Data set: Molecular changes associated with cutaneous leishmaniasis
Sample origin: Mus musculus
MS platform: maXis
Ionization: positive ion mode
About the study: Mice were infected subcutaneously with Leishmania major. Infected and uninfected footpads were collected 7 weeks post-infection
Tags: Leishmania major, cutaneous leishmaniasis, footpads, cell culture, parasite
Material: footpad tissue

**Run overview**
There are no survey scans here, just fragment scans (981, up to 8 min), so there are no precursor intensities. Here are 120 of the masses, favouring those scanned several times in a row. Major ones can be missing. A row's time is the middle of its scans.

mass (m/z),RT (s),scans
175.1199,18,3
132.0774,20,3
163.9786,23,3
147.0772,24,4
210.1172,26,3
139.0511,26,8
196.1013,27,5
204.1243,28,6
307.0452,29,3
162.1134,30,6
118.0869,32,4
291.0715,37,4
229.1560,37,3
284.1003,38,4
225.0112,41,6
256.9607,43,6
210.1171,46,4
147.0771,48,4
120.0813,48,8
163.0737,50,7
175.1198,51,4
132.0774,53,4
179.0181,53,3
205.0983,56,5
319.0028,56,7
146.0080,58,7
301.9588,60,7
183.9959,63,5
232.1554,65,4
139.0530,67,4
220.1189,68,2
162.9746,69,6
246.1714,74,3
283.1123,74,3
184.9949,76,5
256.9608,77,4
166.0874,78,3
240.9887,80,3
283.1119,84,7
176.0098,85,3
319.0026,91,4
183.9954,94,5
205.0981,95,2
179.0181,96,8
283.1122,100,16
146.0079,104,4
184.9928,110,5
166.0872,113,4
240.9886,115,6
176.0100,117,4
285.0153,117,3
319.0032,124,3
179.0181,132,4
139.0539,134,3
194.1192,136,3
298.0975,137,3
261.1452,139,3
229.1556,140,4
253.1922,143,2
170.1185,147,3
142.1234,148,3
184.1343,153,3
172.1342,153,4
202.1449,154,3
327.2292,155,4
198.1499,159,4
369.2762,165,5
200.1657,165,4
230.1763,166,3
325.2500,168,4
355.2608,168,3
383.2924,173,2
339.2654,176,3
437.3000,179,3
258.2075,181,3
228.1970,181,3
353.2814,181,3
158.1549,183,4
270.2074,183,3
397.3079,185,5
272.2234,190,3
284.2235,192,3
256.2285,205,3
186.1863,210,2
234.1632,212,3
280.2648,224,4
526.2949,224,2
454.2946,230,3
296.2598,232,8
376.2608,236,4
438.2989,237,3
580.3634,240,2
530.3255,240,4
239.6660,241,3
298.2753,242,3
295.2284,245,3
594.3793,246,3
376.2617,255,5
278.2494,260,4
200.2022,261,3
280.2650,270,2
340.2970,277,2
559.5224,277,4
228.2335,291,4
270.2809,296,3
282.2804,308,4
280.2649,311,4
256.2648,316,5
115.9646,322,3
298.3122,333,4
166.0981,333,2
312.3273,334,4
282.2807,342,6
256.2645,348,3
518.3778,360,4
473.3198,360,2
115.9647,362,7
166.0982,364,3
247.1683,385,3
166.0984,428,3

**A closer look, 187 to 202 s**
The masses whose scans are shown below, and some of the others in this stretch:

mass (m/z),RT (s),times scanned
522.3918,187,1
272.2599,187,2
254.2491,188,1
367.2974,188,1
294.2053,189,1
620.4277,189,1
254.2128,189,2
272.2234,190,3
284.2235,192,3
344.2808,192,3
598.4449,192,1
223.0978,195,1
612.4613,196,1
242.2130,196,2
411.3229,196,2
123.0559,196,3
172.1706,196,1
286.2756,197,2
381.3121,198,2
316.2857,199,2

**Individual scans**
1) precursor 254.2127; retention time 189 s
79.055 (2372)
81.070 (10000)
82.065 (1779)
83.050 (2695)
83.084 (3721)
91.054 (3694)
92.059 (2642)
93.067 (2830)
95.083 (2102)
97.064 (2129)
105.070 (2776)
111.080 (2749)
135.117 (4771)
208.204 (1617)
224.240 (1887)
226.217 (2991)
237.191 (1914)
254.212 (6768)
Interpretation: Tentative composition C15H28NO2+.
Annotated peaks: 79.055 = C6H7+; 81.070 = C6H9+; 82.065 = C5H8N+; 83.050 = C5H7O+; 83.084 = C6H11+; 91.054 = C7H7+; 97.064 = C6H9O+; 105.070 = C8H9+; 111.080 = C7H11O+; 135.117 = C10H15+; 208.204 = C14H26N+ (CH2O2 lost); 226.217 = C14H28NO+ (CO lost); 254.212 = C15H28NO2+ (precursor)

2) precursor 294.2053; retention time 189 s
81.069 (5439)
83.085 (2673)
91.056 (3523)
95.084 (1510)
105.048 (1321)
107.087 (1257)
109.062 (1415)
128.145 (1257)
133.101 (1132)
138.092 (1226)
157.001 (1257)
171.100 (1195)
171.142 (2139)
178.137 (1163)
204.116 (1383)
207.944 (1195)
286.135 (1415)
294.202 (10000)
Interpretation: Likely formula C15H29NO3 ([M+Na]+, ion C15H29NNaO3+). This ion alone may not settle the call.
Annotated peaks: 83.085 = C6H11+; 91.056 = C7H7+; 107.087 = C8H11+; 109.062 = C5H10NaO+; 128.145 = C8H18N+; 133.101 = C10H13+; 138.092 = C8H12NO+; 294.202 = C15H29NNaO3+ (precursor)

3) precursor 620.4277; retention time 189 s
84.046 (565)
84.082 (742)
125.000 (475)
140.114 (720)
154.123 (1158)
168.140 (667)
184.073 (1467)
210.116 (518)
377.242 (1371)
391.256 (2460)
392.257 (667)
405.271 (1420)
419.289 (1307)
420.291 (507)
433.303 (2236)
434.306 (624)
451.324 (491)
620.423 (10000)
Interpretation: phosphatidylcholine; PC 24:1; C32H62NO8P; [M+H]+.
Annotated peaks: 84.046 = C4H6NO+; 84.082 = C5H10N+; 125.000 = C2H6O4P+; 154.123 = C9H16NO+; 168.140 = C10H18NO+; 184.073 = C5H15NO4P+; 620.423 = C32H63NO8P+ (precursor)

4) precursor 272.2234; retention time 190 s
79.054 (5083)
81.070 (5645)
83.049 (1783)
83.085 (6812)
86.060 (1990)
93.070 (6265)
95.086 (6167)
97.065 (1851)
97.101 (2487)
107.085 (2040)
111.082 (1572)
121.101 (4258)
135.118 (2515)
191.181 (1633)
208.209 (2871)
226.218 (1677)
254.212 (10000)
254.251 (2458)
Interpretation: Appears at about the same time as scan 2, and the two masses fit one molecule, C15H29NO3, as [M+Na]+ there and [M+H]+ here. That would make the ion C15H30NO3+.
Annotated peaks: 79.054 = C6H7+; 81.070 = C6H9+; 83.049 = C5H7O+; 83.085 = C6H11+; 86.060 = C4H8NO+; 93.070 = C7H9+; 95.086 = C7H11+; 97.065 = C6H9O+; 97.101 = C7H13+; 107.085 = C8H11+; 111.082 = C7H11O+; 121.101 = C9H13+; 135.118 = C10H15+; 191.181 = C14H23+; 226.218 = C14H28NO+ (CH2O2 lost); 254.212 = C15H28NO2+ (H2O lost)
Chance of each structure for C15H29NO3 [M+H]+: 15-amino-15-oxopentadecanoic acid, NC(=O)CCCCCCCCCCCCCC(=O)O (in silico) 16%; not listed 84%

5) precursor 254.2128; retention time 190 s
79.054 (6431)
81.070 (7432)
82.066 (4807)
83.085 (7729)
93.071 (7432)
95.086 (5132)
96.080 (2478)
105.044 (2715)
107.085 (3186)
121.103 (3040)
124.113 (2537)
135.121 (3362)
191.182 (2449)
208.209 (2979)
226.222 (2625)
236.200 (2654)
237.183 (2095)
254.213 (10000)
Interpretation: Ion formula C15H28NO2+; adduct and structure open.
Annotated peaks: 79.054 = C6H7+; 81.070 = C6H9+; 82.066 = C5H8N+; 83.085 = C6H11+; 93.071 = C7H9+; 95.086 = C7H11+; 96.080 = C6H10N+; 107.085 = C8H11+; 121.103 = C9H13+; 124.113 = C8H14N+; 236.200 = C15H26NO+ (H2O lost); 237.183 = C15H25O2+ (NH3 lost); 254.213 = C15H28NO2+ (precursor)

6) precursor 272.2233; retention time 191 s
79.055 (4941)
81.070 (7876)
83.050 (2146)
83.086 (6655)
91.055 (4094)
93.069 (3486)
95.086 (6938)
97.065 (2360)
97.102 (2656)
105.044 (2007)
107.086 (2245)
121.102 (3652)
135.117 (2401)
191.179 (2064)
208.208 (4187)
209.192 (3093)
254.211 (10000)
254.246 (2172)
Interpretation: Appears at about the same time as scan 2, and together they fit one molecule, C15H29NO3, as [M+Na]+ there and [M+H]+ here. So this ion is probably C15H30NO3+.
Annotated peaks: 79.055 = C6H7+; 81.070 = C6H9+; 83.050 = C5H7O+; 83.086 = C6H11+; 91.055 = C7H7+; 93.069 = C7H9+; 95.086 = C7H11+; 97.065 = C6H9O+; 97.102 = C7H13+; 107.086 = C8H11+; 121.102 = C9H13+; 135.117 = C10H15+; 191.179 = C14H23+; 208.208 = C14H26N+ (CH2O2 + H2O lost); 209.192 = C14H25O+ (CH5NO2 lost); 254.211 = C15H28NO2+ (H2O lost)
Chance of each structure for C15H29NO3 [M+H]+: 15-amino-15-oxopentadecanoic acid, NC(=O)CCCCCCCCCCCCCC(=O)O (in silico) 13%; not listed 87%

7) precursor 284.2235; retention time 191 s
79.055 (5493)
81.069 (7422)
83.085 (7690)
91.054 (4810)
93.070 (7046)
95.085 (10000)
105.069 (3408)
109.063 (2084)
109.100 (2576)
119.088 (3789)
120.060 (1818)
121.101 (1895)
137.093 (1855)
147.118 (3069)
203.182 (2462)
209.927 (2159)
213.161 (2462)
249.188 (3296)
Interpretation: Tentative composition C16H30NO3+.
Annotated peaks: 79.055 = C6H7+; 81.069 = C6H9+; 83.085 = C6H11+; 91.054 = C7H7+; 93.070 = C7H9+; 95.085 = C7H11+; 105.069 = C8H9+; 109.100 = C8H13+; 121.101 = C9H13+; 147.118 = C11H15+; 203.182 = C15H23+; 249.188 = C16H25O2+ (H2O + NH3 lost)

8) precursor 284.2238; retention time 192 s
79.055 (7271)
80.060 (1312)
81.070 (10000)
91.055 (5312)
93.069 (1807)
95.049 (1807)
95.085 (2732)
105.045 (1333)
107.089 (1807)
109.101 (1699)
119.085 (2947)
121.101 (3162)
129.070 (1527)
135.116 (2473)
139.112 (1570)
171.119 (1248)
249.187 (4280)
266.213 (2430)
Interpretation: Ion formula C16H30NO3+; adduct and structure open.
Annotated peaks: 79.055 = C6H7+; 81.070 = C6H9+; 91.055 = C7H7+; 93.069 = C7H9+; 95.049 = C6H7O+; 95.085 = C7H11+; 109.101 = C8H13+; 119.085 = C9H11+; 121.101 = C9H13+; 129.070 = C10H9+; 135.116 = C10H15+; 139.112 = C9H15O+; 171.119 = C13H15+; 249.187 = C16H25O2+ (H2O + NH3 lost); 266.213 = C16H28NO2+ (H2O lost)

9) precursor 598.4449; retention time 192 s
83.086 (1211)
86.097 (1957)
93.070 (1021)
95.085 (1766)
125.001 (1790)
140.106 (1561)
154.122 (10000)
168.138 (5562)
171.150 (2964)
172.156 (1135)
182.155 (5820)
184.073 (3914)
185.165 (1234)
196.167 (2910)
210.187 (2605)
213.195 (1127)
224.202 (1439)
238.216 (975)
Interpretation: Small ions: 86.097 C5H12N+, 83.086 C6H11+.

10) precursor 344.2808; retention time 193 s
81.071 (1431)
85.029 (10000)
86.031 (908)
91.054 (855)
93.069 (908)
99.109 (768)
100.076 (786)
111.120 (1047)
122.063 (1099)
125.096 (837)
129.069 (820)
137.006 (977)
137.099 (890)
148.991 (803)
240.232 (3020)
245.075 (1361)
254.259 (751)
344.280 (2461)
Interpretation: Tentative composition C19H38NO4+.
Annotated peaks: 81.071 = C6H9+; 85.029 = C4H5O2+; 91.054 = C7H7+; 93.069 = C7H9+; 100.076 = C5H10NO+; 125.096 = C8H13O+; 129.069 = C10H9+; 240.232 = C15H30NO+; 344.280 = C19H38NO4+ (precursor)

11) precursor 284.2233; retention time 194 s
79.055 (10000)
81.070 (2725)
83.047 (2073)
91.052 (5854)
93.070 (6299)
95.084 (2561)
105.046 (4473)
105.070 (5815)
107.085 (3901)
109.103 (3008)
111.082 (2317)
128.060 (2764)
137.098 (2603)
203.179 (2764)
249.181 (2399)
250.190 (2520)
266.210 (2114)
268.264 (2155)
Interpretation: Ion formula C16H30NO3+; adduct and structure open. Some main peaks are unassigned, so the spectrum may be mixed.

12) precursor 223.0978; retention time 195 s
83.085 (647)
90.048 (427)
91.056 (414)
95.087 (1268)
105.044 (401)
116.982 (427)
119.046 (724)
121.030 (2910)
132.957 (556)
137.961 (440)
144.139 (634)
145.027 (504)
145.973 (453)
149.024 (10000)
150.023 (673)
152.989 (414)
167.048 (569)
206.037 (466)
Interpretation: Likely formula C12H14O4 ([M+H]+, ion C12H15O4+).
Annotated peaks: 83.085 = C6H11+; 91.056 = C7H7+; 95.087 = C7H11+; 121.030 = C7H5O2+; 149.024 = C8H5O3+ (C4H10O lost)
Chance of each structure for C12H14O4 [M+H]+: Diethyl phthalate, CCOC(=O)c1ccccc1C(=O)OCC 20%; 1-O-methyl 2-O-propyl benzene-1,2-dicarboxylate, CCCOC(=O)c1ccccc1C(=O)OC 9%; Monobutyl phthalate, CCCCOC(=O)c1ccccc1C(=O)O 8%; not listed 63%

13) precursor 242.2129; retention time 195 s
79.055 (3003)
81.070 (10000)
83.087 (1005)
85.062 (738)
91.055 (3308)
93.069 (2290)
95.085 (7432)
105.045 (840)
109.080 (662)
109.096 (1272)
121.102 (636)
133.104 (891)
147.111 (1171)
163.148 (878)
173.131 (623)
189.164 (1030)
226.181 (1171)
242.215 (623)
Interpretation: Ion formula C14H28NO2+; adduct and structure open.
Annotated peaks: 79.055 = C6H7+; 81.070 = C6H9+; 83.087 = C6H11+; 91.055 = C7H7+; 93.069 = C7H9+; 95.085 = C7H11+; 121.102 = C9H13+; 163.148 = C12H19+; 189.164 = C14H21+ (2 H2O + NH3 lost); 226.181 = C13H24NO2+ (CH4 lost); 242.215 = C14H28NO2+ (precursor)

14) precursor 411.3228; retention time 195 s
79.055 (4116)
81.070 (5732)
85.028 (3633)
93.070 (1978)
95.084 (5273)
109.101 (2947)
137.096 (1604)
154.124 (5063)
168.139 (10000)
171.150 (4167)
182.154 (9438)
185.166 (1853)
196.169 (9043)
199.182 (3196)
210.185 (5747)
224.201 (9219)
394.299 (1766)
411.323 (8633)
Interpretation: Tentative composition C23H43N2O4+. This ion alone may not settle the call.
Annotated peaks: 79.055 = C6H7+; 81.070 = C6H9+; 85.028 = C4H5O2+; 93.070 = C7H9+; 95.084 = C7H11+; 109.101 = C8H13+; 137.096 = C9H13O+; 154.124 = C9H16NO+; 168.139 = C10H18NO+; 171.150 = C9H19N2O+; 182.154 = C11H20NO+; 185.166 = C10H21N2O+; 196.169 = C12H22NO+; 199.182 = C11H23N2O+; 210.185 = C13H24NO+; 224.201 = C14H26NO+; 394.299 = C23H40NO4+ (NH3 lost); 411.323 = C23H43N2O4+ (precursor)

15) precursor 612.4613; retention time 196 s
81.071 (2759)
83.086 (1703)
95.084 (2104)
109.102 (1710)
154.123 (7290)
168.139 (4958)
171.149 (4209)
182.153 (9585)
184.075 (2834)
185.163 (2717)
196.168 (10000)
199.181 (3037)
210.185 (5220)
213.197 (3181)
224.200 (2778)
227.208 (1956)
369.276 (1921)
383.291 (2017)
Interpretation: Small ions: 109.102 C8H13+, 83.086 C6H11+, 81.071 C6H9+.

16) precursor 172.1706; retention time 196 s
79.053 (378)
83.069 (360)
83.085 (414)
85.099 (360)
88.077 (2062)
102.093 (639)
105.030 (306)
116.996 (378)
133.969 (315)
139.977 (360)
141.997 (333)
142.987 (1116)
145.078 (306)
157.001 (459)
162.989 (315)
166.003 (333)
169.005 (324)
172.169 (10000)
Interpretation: Tentative composition C10H22NO+. This scan alone may not settle the call.

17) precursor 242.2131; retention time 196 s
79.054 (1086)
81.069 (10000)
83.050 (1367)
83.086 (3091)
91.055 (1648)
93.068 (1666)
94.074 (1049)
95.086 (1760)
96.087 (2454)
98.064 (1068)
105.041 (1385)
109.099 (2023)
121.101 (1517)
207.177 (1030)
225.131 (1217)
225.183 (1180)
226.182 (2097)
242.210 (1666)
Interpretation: Tentative composition C14H28NO2+.
Annotated peaks: 79.054 = C6H7+; 81.069 = C6H9+; 83.050 = C5H7O+; 83.086 = C6H11+; 91.055 = C7H7+; 95.086 = C7H11+; 121.101 = C9H13+; 207.177 = C14H23O+ (H2O + NH3 lost); 226.182 = C13H24NO2+ (CH4 lost); 242.210 = C14H28NO2+ (precursor)

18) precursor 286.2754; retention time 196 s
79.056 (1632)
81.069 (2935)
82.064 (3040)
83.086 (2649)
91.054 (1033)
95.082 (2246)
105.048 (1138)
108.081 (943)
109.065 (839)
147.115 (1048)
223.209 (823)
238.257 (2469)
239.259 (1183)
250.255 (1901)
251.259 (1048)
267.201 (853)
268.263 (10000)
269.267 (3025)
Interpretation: Ion formula C17H36NO2+; adduct and structure open.
Annotated peaks: 79.056 = C6H7+; 81.069 = C6H9+; 82.064 = C5H8N+; 83.086 = C6H11+; 91.054 = C7H7+; 108.081 = C7H10N+; 109.065 = C7H9O+; 250.255 = C17H32N+ (2 H2O lost); 268.263 = C17H34NO+ (H2O lost)

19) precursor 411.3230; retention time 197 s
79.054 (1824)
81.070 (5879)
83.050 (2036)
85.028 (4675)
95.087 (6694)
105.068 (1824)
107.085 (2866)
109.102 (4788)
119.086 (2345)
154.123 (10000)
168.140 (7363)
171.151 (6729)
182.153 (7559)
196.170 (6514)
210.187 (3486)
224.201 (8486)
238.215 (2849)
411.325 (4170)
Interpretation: Tentative composition C23H43N2O4+. This ion alone may not settle the call.
Annotated peaks: 79.054 = C6H7+; 81.070 = C6H9+; 83.050 = C5H7O+; 85.028 = C4H5O2+; 95.087 = C7H11+; 105.068 = C8H9+; 107.085 = C8H11+; 109.102 = C8H13+; 119.086 = C9H11+; 154.123 = C9H16NO+; 168.140 = C10H18NO+; 171.151 = C9H19N2O+; 182.153 = C11H20NO+; 196.170 = C12H22NO+; 210.187 = C13H24NO+; 224.201 = C14H26NO+; 238.215 = C15H28NO+; 411.325 = C23H43N2O4+ (precursor)

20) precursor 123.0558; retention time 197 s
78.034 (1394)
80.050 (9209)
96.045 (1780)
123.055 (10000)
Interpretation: Likely Nicotinamide, NC(=O)c1cccnc1 (C6H6N2O, [M+H]+). Likely class: Pyridines and derivatives.
Annotated peaks: 78.034 = C5H4N+ (CH3NO lost); 80.050 = C5H6N+ (HNCO lost); 96.045 = C5H6NO+ (HCN lost); 123.055 = C6H7N2O+ (precursor)
Chance of each structure for C6H6N2O [M+H]+: Nicotinamide, NC(=O)c1cccnc1 90%; not listed 10%

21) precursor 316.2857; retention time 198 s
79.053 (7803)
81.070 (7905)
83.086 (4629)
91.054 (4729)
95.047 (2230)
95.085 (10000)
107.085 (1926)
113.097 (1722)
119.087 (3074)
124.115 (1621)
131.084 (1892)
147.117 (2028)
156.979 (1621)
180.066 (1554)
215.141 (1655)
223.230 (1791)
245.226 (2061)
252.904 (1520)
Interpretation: Tentative composition C18H38NO3+.
Annotated peaks: 79.053 = C6H7+; 81.070 = C6H9+; 83.086 = C6H11+; 91.054 = C7H7+; 95.085 = C7H11+; 107.085 = C8H11+; 113.097 = C7H13O+; 119.087 = C9H11+; 131.084 = C10H11+; 147.117 = C11H15+; 245.226 = C18H29+

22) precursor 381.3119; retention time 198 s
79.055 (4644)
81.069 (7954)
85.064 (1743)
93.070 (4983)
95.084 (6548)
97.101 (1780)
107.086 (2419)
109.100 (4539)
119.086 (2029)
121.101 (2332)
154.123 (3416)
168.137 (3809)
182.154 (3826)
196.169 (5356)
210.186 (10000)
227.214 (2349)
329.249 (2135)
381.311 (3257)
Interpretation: Tentative composition C22H41N2O3+.
Annotated peaks: 79.055 = C6H7+; 81.069 = C6H9+; 85.064 = C5H9O+; 93.070 = C7H9+; 95.084 = C7H11+; 97.101 = C7H13+; 107.086 = C8H11+; 109.100 = C8H13+; 119.086 = C9H11+; 121.101 = C9H13+; 154.123 = C9H16NO+; 168.137 = C10H18NO+; 182.154 = C11H20NO+; 196.169 = C12H22NO+; 210.186 = C13H24NO+; 227.214 = C13H27N2O+; 381.311 = C22H41N2O3+ (precursor)

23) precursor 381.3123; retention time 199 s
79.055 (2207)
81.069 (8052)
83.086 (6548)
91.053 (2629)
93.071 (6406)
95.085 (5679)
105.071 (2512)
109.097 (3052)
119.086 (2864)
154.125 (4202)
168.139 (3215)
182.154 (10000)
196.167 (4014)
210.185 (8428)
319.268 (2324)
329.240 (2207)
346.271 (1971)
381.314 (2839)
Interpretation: Tentative composition C22H41N2O3+. This scan alone may not settle the call.
Annotated peaks: 79.055 = C6H7+; 81.069 = C6H9+; 83.086 = C6H11+; 91.053 = C7H7+; 93.071 = C7H9+; 95.085 = C7H11+; 105.071 = C8H9+; 119.086 = C9H11+; 168.139 = C10H18NO+; 182.154 = C11H20NO+; 210.185 = C13H24NO+; 346.271 = C22H36NO2+ (H2O + NH3 lost); 381.314 = C22H41N2O3+ (precursor)

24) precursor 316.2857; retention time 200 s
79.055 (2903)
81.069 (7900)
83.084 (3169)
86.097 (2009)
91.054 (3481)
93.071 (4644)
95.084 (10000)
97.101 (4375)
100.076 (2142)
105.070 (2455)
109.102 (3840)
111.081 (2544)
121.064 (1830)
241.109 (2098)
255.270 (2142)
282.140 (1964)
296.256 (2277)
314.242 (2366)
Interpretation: Tentative composition C18H38NO3+.
Annotated peaks: 79.055 = C6H7+; 81.069 = C6H9+; 83.084 = C6H11+; 86.097 = C5H12N+; 91.054 = C7H7+; 93.071 = C7H9+; 95.084 = C7H11+; 97.101 = C7H13+; 100.076 = C5H10NO+; 105.070 = C8H9+; 109.102 = C8H13+; 111.081 = C7H11O+; 121.064 = C8H9O+; 255.270 = C17H35O+ (CH3NO2 lost)

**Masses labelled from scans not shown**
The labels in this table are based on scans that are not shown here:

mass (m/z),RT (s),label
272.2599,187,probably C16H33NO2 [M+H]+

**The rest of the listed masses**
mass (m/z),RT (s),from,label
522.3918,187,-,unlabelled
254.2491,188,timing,probably [M+H-H2O]+ of the molecule that gives 272.2599 (C16H33NO2)
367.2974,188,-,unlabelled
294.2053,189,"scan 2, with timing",probably [M+Na]+ of the molecule that gives 272.2234 (C15H29NO3)
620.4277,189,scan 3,"PC 24:1, C32H62NO8P [M+H]+"
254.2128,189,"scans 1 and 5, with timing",probably [M+H-H2O]+ of the molecule that gives 272.2234 (C15H29NO3)
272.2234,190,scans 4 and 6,probably C15H29NO3 [M+H]+
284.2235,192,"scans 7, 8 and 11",tentatively C16H30NO3+
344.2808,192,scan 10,tentatively C19H38NO4+
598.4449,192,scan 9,unlabelled
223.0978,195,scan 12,probably C12H14O4 [M+H]+
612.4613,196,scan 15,unlabelled
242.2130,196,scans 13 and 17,C14H28NO2+
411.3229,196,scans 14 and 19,tentatively C23H43N2O4+
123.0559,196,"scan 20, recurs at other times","likely Nicotinamide, C6H6N2O [M+H]+ (perhaps background, or a peak's tail)"
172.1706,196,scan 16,tentatively C10H22NO+
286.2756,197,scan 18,C17H36NO2+
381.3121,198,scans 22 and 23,tentatively C22H41N2O3+
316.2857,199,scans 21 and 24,tentatively C18H38NO3+

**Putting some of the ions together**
- At 187 s, 2 masses probably come from one molecule, C16H33NO2: 272.2599 [M+H]+ and 254.2491 [M+H-H2O]+.
- At 190 s, 3 masses probably come from one molecule, C15H29NO3: 272.2234 [M+H]+, 294.2053 [M+Na]+ and 254.2128 [M+H-H2O]+.